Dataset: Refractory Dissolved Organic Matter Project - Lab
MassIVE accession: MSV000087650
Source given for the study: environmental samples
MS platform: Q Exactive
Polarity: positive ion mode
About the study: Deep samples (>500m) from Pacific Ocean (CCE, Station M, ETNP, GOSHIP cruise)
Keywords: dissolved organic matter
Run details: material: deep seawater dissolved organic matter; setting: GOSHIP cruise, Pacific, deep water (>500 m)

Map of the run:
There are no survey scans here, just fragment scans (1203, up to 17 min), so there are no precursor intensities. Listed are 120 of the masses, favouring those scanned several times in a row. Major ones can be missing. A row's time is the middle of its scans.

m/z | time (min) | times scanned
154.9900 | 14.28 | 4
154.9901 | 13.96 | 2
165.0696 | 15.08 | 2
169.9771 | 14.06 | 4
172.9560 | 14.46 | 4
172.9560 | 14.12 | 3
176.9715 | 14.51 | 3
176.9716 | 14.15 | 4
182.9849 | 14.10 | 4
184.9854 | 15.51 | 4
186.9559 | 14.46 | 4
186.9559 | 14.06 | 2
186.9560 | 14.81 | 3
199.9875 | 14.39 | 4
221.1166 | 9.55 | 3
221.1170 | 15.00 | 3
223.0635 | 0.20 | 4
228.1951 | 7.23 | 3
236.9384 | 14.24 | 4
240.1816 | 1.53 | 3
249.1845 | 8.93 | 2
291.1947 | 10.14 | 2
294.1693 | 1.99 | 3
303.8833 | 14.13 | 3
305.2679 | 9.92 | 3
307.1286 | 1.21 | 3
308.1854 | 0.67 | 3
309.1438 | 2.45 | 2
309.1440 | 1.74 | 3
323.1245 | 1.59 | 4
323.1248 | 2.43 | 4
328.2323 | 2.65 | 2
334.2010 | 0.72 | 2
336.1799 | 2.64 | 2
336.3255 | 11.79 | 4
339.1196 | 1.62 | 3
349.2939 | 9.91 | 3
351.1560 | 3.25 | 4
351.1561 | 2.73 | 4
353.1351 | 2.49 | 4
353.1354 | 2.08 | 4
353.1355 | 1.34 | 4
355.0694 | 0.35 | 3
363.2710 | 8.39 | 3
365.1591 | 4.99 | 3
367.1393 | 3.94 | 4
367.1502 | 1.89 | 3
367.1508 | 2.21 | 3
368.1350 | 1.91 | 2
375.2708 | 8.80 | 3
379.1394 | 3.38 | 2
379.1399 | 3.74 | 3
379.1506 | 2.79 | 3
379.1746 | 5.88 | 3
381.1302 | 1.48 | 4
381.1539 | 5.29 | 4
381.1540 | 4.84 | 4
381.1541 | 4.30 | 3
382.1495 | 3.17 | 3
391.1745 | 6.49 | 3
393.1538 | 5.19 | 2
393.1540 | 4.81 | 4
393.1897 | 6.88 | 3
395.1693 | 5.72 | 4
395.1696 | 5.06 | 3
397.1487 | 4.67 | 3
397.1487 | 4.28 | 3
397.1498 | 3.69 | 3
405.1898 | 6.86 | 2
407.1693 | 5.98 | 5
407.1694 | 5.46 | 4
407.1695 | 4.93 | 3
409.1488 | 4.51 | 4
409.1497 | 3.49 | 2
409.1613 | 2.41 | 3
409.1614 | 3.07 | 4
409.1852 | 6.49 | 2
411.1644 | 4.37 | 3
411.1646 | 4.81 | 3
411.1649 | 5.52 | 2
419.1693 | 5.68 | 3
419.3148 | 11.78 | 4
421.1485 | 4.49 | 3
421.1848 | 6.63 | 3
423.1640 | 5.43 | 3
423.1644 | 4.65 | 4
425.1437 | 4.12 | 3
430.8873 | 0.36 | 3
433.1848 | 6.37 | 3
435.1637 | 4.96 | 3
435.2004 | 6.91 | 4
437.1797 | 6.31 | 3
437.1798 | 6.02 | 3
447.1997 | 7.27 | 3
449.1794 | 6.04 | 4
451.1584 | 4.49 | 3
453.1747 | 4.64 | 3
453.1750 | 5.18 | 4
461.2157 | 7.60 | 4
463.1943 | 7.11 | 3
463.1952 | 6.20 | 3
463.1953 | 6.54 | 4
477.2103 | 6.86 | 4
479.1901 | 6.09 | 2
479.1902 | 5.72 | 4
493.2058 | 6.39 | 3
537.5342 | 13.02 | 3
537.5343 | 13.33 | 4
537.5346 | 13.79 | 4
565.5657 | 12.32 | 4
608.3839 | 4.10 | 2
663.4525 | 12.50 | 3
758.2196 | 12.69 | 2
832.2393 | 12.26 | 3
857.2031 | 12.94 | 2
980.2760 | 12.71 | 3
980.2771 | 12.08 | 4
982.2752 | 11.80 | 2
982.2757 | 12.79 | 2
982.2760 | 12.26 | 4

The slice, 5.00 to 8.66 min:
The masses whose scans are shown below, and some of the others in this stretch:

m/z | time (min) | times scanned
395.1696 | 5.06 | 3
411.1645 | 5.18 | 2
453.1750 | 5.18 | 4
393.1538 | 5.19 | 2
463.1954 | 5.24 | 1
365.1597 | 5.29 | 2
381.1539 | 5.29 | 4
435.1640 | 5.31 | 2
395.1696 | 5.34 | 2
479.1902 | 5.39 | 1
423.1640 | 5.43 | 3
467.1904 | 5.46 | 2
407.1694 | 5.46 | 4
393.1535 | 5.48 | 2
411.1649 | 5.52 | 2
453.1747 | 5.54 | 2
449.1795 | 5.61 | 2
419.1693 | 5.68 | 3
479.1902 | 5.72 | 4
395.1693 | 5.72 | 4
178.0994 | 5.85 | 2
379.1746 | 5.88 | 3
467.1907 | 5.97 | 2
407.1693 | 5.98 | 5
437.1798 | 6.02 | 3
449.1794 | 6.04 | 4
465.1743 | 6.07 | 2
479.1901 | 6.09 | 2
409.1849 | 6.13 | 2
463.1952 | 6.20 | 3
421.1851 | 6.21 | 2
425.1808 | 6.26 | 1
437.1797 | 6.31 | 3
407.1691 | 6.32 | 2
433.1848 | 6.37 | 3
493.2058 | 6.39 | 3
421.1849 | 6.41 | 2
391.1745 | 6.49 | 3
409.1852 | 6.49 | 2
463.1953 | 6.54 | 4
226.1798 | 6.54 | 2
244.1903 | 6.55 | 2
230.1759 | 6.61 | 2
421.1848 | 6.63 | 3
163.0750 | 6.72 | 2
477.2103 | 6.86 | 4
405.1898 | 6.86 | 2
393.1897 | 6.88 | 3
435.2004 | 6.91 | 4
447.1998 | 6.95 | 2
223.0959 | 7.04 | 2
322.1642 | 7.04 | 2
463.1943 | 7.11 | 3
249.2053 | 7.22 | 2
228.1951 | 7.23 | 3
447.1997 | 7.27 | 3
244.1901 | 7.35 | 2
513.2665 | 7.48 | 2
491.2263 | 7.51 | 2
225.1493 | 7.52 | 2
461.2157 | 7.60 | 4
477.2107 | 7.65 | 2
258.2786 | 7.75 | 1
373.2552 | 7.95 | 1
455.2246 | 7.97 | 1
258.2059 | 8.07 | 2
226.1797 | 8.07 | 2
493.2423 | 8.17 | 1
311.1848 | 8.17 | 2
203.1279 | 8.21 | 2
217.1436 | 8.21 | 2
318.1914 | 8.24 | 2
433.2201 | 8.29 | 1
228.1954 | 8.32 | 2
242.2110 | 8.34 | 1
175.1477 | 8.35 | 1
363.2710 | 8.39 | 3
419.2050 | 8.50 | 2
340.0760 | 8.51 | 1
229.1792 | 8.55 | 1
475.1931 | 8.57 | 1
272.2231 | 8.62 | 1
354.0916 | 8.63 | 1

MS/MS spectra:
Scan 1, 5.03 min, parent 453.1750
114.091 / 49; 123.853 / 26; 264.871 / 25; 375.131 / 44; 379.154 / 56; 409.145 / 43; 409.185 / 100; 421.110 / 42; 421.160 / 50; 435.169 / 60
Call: Losses from the precursor: CO2 to 409.185. Low-mass fragments fit 114.091 C6H12NO+. No formula scored well. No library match.

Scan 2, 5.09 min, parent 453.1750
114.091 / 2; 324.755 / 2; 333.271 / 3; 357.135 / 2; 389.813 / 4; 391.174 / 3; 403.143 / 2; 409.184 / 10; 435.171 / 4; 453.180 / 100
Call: Losses from the precursor: CO2 to 409.184. Low-mass fragments fit 114.091 C6H12NO+. No formula scored well. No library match.

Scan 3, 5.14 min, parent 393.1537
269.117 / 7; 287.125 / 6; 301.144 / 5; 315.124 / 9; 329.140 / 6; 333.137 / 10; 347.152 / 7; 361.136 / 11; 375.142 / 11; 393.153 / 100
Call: Likely formula C20H24O8 ([M+H]+, ion C20H25O8+).

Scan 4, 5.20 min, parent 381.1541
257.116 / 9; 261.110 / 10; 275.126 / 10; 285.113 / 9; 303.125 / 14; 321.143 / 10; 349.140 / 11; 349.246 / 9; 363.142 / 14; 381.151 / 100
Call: Likely formula C19H24O8 ([M+H]+, ion C19H25O8+).

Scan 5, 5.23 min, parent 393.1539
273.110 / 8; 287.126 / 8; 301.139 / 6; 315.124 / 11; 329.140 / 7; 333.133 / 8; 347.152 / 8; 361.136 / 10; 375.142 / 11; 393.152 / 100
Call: Composition C20H25O8+; not identified further. A better scan would help confirm this.

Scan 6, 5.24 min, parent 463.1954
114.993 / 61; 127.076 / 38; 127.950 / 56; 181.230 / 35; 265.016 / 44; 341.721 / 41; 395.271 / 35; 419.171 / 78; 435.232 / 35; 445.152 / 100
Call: Composition C24H31O9+; not identified further. A better scan would help confirm this.

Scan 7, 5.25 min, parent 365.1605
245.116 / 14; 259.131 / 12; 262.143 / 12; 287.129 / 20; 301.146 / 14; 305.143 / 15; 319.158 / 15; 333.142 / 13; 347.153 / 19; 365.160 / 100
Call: Likely formula C19H24O7 ([M+H]+, ion C19H25O7+).

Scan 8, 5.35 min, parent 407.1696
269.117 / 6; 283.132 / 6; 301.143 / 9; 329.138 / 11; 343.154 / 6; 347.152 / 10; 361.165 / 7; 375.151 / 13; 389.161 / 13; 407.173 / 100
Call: No formula scored well. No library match.

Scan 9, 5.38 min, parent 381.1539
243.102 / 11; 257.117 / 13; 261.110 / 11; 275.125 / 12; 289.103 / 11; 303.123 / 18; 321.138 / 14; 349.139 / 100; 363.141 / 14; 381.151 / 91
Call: Likely formula C19H24O8 ([M+H]+, ion C19H25O8+).

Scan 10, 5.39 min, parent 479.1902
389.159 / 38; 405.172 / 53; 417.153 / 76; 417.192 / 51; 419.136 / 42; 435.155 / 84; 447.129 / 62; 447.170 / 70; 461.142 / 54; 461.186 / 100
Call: Tentative composition C24H31O10+. A better scan would help confirm this.

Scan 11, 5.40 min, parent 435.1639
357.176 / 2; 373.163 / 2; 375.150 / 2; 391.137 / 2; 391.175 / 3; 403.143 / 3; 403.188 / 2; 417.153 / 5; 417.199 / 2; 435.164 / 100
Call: Tentative composition C22H27O9+.

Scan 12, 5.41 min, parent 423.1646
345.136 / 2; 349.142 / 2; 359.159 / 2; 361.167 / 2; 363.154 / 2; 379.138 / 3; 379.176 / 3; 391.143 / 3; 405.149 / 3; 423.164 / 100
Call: Composition C21H27O9+; not identified further. A better scan would help confirm this.

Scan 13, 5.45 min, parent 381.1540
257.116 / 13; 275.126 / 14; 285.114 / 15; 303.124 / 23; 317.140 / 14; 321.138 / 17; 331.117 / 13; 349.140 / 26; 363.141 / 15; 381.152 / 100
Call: Likely formula C19H24O8 ([M+H]+, ion C19H25O8+).

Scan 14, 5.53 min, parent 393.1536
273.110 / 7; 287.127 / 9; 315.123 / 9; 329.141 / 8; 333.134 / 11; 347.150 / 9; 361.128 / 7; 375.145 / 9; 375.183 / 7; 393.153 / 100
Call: Likely formula C20H24O8 ([M+H]+, ion C20H25O8+). Confidence 0.87.
Peaks: 273.110 C16H17O4+; 287.127 C17H19O4+; 315.123 C18H19O5+ (loss of C2H6O3); 393.153 C20H25O8+ precursor

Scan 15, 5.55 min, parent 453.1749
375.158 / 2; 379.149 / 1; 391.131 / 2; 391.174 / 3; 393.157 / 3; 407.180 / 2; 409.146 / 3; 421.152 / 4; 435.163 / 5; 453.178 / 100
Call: Losses from the precursor: H2O to 435.163. No formula scored well. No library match.

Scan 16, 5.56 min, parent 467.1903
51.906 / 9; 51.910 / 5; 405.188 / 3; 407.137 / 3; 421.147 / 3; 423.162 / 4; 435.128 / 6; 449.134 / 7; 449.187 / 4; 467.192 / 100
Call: Losses from the precursor: C2H6O to 421.147. No formula scored well. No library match.

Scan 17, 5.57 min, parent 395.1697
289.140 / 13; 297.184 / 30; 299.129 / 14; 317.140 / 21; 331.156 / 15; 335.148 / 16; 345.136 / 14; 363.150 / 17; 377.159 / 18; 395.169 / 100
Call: Composition C20H27O8+; not identified further. A better scan would help confirm this.

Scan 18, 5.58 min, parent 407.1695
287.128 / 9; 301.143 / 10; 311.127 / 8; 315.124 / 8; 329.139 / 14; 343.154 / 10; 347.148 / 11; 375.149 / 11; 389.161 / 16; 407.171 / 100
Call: Likely formula C21H26O8 ([M+H]+, ion C21H27O8+). Confidence 0.87.
Peaks: 301.143 C18H21O4+; 311.127 C19H19O4+; 347.148 C19H23O6+ (loss of C2H4O2); 407.171 C21H27O8+ precursor

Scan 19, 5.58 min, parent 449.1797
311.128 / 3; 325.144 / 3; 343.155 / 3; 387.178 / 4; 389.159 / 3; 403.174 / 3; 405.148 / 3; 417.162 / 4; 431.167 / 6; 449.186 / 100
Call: Losses from the precursor: H2O to 431.167, CH2O2 to 403.174, C2H4O2 to 389.159. No formula scored well. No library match.

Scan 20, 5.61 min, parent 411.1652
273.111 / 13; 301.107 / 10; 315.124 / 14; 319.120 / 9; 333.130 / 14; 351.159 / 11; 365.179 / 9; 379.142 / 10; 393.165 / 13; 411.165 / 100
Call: Composition C20H27O9+; not identified further. A better scan would help confirm this.

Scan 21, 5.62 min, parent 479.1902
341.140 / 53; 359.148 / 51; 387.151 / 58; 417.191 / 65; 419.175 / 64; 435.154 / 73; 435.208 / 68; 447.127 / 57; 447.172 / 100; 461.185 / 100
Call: Composition C24H31O10+; not identified further. A better scan would help confirm this.

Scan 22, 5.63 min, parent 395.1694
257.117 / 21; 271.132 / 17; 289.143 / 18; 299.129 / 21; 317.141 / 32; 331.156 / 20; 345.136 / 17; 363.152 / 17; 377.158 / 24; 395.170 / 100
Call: Composition C20H27O8+; not identified further. A better scan would help confirm this.

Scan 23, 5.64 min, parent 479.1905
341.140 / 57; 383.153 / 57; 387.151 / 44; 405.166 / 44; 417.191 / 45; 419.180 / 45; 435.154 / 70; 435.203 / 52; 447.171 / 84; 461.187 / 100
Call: Tentative composition C24H31O10+. A better scan would help confirm this.

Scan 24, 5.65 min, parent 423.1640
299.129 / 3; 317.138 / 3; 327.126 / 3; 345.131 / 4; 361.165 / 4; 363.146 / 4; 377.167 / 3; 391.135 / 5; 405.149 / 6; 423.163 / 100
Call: Tentative composition C21H27O9+. A better scan would help confirm this.

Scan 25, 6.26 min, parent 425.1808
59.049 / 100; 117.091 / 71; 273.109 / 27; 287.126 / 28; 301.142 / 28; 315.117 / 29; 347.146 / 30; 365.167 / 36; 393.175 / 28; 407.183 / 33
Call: Tentative composition C21H29O9+. Another ion of the same compound would help confirm this. Confidence 0.61.
Peaks: 59.049 C3H7O+; 117.091 C6H13O2+; 287.126 C17H19O4+; 301.142 C18H21O4+; 347.146 C19H23O6+ (loss of C2H6O3)

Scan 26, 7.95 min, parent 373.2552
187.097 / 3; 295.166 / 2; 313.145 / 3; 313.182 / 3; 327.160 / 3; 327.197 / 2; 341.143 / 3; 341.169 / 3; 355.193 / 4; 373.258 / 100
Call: No formula scored well. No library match.

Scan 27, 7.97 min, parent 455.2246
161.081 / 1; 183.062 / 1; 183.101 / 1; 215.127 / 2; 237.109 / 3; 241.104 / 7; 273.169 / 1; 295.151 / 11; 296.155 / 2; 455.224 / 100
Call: Tentative composition C21H36NaO9+. Confidence 0.59.
Peaks: 161.081 C7H13O4+; 183.062 C7H12NaO4+; 183.101 C10H15O3+; 215.127 C11H19O4+; 237.109 C11H18NaO4+; 241.104 C10H18NaO5+; 273.169 C14H25O5+; 295.151 C14H24NaO5+; 455.224 C21H36NaO9+ precursor

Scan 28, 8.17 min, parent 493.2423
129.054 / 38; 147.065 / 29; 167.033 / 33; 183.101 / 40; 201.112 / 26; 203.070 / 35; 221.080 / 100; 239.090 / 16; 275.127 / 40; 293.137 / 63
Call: Tentative composition C26H37O9+. Another ion of the same compound would help confirm this. Confidence 0.66.
Peaks: 129.054 C6H9O3+; 147.065 C6H11O4+; 167.033 C8H7O4+; 183.101 C10H15O3+; 201.112 C10H17O4+; 203.070 C12H11O3+; 221.080 C12H13O4+; 239.090 C12H15O5+; 275.127 C16H19O4+; 293.137 C16H21O5+

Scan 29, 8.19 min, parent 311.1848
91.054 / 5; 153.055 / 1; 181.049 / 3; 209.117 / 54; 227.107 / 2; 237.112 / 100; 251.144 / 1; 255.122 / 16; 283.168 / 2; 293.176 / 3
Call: Likely formula C17H26O5 ([M+H]+, ion C17H27O5+). Confidence 0.83.
Peaks: 91.054 C7H7+; 209.117 C12H17O3+; 237.112 C13H17O4+ (loss of C4H10O); 255.122 C13H19O5+ (loss of C4H8)

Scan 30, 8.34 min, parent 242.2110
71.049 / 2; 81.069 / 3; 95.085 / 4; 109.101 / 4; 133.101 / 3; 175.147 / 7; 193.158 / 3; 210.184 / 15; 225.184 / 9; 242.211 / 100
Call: Composition C14H28NO2+; not identified further. Confidence 1.00.
Peaks: 71.049 C4H7O+; 81.069 C6H9+; 95.085 C7H11+; 109.101 C8H13+; 133.101 C10H13+; 175.147 C13H19+; 193.158 C13H21O+; 210.184 C13H24NO+ (loss of CH4O); 225.184 C14H25O2+ (loss of NH3); 242.211 C14H28NO2+ precursor

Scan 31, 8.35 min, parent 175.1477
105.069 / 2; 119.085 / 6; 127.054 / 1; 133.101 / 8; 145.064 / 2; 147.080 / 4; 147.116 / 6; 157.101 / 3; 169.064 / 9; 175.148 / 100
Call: Tentative composition C13H19+. May be an in-source fragment. Confidence 0.72.
Peaks: 105.069 C8H9+ (loss of C5H10); 119.085 C9H11+ (loss of C4H8); 133.101 C10H13+ (loss of C3H6); 147.116 C11H15+ (loss of C2H4); 175.148 C13H19+ precursor

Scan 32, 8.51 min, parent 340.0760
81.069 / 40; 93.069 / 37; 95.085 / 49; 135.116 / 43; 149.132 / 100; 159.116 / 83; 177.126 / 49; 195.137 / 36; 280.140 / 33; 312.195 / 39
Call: Low-mass fragments fit 135.116 C10H15+, 95.085 C7H11+, 93.069 C7H9+, 81.069 C6H9+. Tentative formulas, best first: C16H19ClNO3S+ 0.16. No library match.

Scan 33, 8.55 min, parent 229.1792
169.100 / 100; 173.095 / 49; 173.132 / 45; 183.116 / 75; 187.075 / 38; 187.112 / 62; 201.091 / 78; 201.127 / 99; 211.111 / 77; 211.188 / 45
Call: No formula scored well. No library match.

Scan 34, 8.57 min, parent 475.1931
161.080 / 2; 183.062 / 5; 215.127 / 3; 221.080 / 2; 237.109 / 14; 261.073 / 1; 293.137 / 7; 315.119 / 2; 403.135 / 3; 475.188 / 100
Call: Tentative formulas, best first: C23H32NaO9+ 0.23. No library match.

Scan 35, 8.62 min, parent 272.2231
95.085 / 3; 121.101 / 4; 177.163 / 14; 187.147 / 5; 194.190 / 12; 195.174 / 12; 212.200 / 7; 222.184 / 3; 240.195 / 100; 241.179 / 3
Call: Likely formula C15H29NO3 ([M+H]+, ion C15H30NO3+). Confidence 0.98.
Peaks: 177.163 C13H21+; 187.147 C14H19+; 194.190 C13H24N+ (loss of C2H6O3); 195.174 C13H23O+ (loss of C2H7NO2); 212.200 C13H26NO+ (loss of C2H4O2); 240.195 C14H26NO2+ (loss of CH4O)

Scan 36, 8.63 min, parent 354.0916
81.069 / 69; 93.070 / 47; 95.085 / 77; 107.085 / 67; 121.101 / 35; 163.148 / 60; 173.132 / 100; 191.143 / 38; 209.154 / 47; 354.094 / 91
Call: Low-mass fragments fit 121.101 C9H13+, 107.085 C8H11+, 95.085 C7H11+, 93.070 C7H9+, 81.069 C6H9+. Tentative formulas, best first: C16H21NO4PS+ 0.37; C17H21ClNO3S+ 0.36. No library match.

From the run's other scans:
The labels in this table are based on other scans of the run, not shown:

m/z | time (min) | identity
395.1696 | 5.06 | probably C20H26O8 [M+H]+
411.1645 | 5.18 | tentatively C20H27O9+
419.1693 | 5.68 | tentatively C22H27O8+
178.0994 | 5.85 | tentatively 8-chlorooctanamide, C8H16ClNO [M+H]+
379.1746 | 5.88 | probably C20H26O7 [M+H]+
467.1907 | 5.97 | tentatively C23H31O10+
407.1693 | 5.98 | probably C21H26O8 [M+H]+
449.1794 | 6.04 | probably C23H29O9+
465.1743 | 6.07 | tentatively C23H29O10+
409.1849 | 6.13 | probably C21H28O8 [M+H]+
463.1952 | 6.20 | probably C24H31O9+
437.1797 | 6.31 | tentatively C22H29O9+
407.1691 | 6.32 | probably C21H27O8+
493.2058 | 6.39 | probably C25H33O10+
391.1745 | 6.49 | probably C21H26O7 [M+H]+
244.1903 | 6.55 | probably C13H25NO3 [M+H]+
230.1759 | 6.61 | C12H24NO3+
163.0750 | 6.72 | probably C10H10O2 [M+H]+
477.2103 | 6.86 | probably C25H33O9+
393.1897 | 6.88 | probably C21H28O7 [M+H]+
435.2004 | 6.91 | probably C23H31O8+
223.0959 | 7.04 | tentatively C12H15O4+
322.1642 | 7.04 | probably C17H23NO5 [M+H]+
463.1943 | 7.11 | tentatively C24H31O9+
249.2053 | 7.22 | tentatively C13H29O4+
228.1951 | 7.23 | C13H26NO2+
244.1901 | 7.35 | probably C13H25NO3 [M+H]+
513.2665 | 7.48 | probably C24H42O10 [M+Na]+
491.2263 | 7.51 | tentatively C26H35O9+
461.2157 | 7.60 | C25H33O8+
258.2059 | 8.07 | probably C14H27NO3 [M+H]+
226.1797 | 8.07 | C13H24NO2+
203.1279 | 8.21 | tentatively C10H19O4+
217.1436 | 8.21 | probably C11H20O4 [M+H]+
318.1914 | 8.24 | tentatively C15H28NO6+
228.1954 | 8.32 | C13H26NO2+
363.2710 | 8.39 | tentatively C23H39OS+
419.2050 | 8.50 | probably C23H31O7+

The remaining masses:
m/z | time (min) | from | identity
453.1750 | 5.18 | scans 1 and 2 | unknown
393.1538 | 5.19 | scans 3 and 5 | probably C20H24O8 [M+H]+
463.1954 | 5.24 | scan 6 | probably C24H31O9+
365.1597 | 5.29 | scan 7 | probably C19H24O7 [M+H]+
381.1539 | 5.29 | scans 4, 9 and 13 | probably C19H24O8 [M+H]+
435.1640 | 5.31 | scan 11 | tentatively C22H27O9+
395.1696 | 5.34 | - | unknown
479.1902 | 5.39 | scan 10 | tentatively C24H31O10+
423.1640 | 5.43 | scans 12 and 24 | probably C21H27O9+
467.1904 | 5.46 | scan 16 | unknown
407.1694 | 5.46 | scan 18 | probably C21H26O8 [M+H]+
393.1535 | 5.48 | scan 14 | probably C20H24O8 [M+H]+
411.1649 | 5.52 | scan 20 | probably C20H27O9+
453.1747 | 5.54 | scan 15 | unknown
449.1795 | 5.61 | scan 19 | unknown
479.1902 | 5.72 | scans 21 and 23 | probably C24H31O10+
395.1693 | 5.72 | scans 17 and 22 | probably C20H27O8+
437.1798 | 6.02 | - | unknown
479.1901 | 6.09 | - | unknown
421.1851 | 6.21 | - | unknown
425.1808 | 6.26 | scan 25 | tentatively C21H29O9+
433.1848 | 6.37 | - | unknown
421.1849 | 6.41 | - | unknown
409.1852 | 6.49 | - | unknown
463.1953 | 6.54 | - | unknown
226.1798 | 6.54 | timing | probably [M+H-H2O]+ of the molecule that gives 244.1903 (C13H25NO3)
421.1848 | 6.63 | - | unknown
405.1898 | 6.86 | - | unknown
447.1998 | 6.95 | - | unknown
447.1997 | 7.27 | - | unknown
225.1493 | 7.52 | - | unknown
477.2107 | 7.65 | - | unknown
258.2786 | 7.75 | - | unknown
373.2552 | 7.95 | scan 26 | unknown
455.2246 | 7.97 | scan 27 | tentatively C21H36NaO9+
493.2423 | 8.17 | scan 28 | tentatively C26H37O9+
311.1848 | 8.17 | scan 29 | probably C17H26O5 [M+H]+
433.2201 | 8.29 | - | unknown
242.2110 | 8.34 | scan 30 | C14H28NO2+
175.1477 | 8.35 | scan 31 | tentatively C13H19+
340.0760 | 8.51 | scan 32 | unknown
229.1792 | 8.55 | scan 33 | unknown
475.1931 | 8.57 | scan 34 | unknown
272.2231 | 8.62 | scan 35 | probably C15H29NO3 [M+H]+
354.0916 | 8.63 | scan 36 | unknown

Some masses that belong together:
- At 6.55 min, 2 masses probably come from one molecule, C13H25NO3: 244.1903 [M+H]+ and 226.1798 [M+H-H2O]+.